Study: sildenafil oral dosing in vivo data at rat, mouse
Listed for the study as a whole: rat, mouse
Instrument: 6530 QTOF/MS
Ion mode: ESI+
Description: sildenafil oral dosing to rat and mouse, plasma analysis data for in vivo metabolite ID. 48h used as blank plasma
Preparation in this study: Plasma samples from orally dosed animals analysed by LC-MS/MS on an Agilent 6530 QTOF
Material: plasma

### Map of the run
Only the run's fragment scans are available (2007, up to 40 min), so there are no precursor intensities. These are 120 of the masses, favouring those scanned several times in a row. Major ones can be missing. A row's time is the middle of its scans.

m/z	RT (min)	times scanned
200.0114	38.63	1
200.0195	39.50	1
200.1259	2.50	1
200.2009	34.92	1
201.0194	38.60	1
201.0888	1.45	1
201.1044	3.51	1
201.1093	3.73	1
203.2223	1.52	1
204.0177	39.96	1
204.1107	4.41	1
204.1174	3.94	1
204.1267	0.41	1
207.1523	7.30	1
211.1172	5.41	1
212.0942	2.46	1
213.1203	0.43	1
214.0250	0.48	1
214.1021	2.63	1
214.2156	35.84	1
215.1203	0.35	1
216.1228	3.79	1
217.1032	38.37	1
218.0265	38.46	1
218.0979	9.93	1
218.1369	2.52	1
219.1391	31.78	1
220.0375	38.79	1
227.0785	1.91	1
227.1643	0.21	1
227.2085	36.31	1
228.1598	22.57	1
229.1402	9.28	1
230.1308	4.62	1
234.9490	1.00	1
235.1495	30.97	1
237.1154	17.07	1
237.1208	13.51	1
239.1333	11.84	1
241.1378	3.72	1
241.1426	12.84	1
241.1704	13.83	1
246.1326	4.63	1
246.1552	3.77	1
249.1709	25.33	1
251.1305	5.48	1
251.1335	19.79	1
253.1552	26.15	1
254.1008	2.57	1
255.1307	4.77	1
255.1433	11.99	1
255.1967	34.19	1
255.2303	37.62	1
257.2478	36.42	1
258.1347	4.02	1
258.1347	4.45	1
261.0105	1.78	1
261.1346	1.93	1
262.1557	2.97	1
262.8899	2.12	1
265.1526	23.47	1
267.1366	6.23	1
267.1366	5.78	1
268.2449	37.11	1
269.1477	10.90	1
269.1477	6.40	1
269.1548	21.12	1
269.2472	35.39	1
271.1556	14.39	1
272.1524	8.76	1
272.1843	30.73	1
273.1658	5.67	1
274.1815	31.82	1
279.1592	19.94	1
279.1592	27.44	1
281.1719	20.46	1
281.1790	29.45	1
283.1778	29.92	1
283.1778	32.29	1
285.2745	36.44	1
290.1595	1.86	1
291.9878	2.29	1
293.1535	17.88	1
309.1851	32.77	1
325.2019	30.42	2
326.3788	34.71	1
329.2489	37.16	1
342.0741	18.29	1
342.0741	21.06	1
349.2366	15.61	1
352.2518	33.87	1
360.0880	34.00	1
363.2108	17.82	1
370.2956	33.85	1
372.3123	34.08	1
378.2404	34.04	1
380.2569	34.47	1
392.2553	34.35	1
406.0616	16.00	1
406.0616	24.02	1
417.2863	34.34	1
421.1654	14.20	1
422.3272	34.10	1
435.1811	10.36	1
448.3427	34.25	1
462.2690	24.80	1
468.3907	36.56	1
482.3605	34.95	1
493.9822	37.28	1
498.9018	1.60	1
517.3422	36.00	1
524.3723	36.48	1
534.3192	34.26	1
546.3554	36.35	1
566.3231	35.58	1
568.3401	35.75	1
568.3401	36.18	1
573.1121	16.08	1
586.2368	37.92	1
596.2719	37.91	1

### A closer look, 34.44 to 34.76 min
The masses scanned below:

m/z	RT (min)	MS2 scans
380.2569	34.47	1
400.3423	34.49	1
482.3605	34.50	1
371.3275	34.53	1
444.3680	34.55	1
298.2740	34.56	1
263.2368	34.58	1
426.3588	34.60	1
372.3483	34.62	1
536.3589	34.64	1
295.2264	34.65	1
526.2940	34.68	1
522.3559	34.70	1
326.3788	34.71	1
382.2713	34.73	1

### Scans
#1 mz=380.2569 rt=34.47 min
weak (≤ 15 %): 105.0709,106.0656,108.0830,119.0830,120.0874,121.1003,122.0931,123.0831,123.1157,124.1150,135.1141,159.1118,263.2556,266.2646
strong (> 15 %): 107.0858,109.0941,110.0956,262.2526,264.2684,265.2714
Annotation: By mass alone: 107.0858 C8H11+, 106.0656 C7H8N+. Formula: undetermined. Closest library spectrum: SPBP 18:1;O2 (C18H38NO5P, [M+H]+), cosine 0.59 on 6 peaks; too weak to name it.

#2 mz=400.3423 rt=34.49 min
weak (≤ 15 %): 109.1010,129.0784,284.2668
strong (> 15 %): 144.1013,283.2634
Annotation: Best ion formula, uncertain: C23H46NO4+. Estimated probability 0.83.
Peak assignments: 109.1010 C8H13+; 144.1013 C7H14NO2+; 283.2634 C18H35O2+ loss of C5H11NO2

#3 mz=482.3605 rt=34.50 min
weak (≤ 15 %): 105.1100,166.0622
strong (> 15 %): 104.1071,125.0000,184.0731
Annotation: Likely the lipid LPC O-16:0 (C24H52NO6P, [M+H]+). Estimated probability 0.90.
Peak assignments: 104.1071 C5H14NO+; 125.0000 C2H6O4P+; 166.0622 C5H13NO3P+; 184.0731 C5H15NO4P+

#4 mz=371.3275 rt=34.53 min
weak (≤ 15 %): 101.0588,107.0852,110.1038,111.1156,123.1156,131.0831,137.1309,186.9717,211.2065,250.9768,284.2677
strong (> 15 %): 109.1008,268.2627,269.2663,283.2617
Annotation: Composition C21H43N2O3+; not identified further. Estimated probability 0.97.
Peak assignments: 107.0852 C8H11+; 109.1008 C8H13+; 211.2065 C14H27O+ loss of C7H16N2O2; 268.2627 C17H34NO+ loss of C4H9NO2

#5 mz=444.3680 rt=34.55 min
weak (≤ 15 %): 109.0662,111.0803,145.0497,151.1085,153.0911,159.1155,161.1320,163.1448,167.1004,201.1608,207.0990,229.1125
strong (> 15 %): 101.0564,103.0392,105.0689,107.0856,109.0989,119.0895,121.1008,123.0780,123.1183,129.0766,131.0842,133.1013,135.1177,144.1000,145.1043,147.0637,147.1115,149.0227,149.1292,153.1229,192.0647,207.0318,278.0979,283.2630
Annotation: Best ion formula, uncertain: C25H50NO5+. Another ion of the same compound would help confirm this.

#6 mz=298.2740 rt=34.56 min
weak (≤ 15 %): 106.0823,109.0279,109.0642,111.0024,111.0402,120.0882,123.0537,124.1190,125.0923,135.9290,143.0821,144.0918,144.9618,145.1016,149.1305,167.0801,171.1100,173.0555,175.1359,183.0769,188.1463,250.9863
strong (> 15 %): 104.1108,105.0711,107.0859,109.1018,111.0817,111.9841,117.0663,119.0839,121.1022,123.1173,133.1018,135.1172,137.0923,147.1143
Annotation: Composition C18H36NO2+; not identified further.

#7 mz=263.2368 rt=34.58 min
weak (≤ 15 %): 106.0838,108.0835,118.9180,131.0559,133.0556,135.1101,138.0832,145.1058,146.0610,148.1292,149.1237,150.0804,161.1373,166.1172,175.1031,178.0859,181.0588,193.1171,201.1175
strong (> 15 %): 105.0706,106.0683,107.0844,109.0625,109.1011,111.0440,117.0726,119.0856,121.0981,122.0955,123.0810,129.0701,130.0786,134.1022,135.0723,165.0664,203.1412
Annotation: Best ion formula, uncertain: C18H31O+.

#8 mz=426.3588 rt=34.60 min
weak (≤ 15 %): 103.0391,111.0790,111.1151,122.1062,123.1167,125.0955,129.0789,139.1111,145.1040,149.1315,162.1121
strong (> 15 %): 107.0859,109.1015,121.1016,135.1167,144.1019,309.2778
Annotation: Composition C25H48NO4+; not identified further. Estimated probability 0.98. Class: Fatty Acyls.
Peak assignments: 107.0859 C8H11+; 109.1015 C8H13+; 121.1016 C9H13+; 123.1167 C9H15+; 135.1167 C10H15+; 144.1019 C7H14NO2+; 309.2778 C20H37O2+ loss of C5H11NO2

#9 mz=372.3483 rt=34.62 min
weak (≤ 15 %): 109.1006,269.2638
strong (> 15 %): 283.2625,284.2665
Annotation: Best ion formula, uncertain: C22H46NO3+. A better scan would help confirm this. Estimated probability 0.85.
Peak assignments: 109.1006 C8H13+; 283.2625 C18H35O2+ loss of C4H11NO

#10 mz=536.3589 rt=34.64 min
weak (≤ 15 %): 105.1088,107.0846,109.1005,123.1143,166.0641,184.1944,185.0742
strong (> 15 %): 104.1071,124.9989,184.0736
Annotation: By mass alone: 109.1005 C8H13+, 104.1071 C5H14NO+. Formula: undetermined. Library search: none.

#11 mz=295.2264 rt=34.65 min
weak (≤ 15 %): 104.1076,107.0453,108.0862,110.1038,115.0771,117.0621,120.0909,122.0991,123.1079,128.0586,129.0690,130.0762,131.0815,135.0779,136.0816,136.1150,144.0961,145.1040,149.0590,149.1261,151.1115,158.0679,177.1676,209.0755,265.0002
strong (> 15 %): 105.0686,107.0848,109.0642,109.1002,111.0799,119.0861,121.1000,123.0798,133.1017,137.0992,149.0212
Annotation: Best ion formula, uncertain: C18H31O3+.

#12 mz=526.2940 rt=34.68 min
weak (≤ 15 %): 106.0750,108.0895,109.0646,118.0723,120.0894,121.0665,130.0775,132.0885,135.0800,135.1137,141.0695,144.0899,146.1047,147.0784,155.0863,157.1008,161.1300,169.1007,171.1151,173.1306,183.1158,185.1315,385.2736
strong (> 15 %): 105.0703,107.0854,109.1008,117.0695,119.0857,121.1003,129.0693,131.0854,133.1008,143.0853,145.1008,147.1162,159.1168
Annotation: Composition C27H45NO7P+; not identified further. Estimated probability 0.97. Class: Glycerophospholipids.
Peak assignments: 105.0703 C8H9+; 107.0854 C8H11+; 109.0646 C7H9O+; 109.1008 C8H13+; 117.0695 C9H9+; 119.0857 C9H11+; 129.0693 C10H9+; 131.0854 C10H11+; 133.1008 C10H13+; 135.0800 C9H11O+; 141.0695 C11H9+; 143.0853 C11H11+; 145.1008 C11H13+; 147.1162 C11H15+; 155.0863 C12H11+; 157.1008 C12H13+; 159.1168 C12H15+; 169.1007 C13H13+; 385.2736 C25H37O3+ loss of C2H8NO4P

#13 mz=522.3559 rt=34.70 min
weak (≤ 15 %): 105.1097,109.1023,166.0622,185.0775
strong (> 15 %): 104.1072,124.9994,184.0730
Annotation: [M+H]+ of LPC 18:1, C26H52NO7P (rule-based lipid annotation).
Peak assignments: 104.1072 C5H14NO+; 124.9994 C2H6O4P+; 166.0622 C5H13NO3P+; 184.0730 C5H15NO4P+

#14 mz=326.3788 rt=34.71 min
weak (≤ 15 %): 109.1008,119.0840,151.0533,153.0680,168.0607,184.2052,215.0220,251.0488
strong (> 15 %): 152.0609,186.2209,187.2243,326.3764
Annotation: [M]+ of C22H48N; a weak lead is Didecyl-dimethylammonium, CCCCCCCCCC[N+](C)(C)CCCCCCCCCC or something close to it. Estimated probability 0.58. Class: Organonitrogen compounds.
Peak assignments: 184.2052 C12H26N+ loss of C10H22; 186.2209 C12H28N+ loss of C10H20; 326.3764 C22H48N+ (precursor)

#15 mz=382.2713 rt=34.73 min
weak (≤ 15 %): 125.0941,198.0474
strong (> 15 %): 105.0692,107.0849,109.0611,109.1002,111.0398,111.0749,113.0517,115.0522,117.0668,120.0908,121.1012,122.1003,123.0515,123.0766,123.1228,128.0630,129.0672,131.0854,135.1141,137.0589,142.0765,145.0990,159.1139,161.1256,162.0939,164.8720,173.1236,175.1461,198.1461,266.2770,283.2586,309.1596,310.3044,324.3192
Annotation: Best ion formula, uncertain: C23H37NNaO2+.

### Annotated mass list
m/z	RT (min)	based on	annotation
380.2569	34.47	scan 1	unassigned
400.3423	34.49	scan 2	tentatively C23H46NO4+
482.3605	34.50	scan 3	likely LPC O-16:0, C24H52NO6P [M+H]+
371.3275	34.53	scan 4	C21H43N2O3+
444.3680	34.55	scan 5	tentatively C25H50NO5+
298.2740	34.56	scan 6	probably C18H36NO2+
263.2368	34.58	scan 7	tentatively C18H31O+
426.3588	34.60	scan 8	C25H48NO4+
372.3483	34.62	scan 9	tentatively C22H46NO3+
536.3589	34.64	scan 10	unassigned
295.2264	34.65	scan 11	tentatively C18H31O3+
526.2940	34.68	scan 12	C27H45NO7P+
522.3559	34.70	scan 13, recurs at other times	LPC 18:1, C26H52NO7P [M+H]+ (perhaps background, or a peak's tail)
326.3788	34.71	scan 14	tentatively Didecyl-dimethylammonium or an isomer, C22H48N [M]+, usually a lab contaminant
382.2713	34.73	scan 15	tentatively C23H37NNaO2+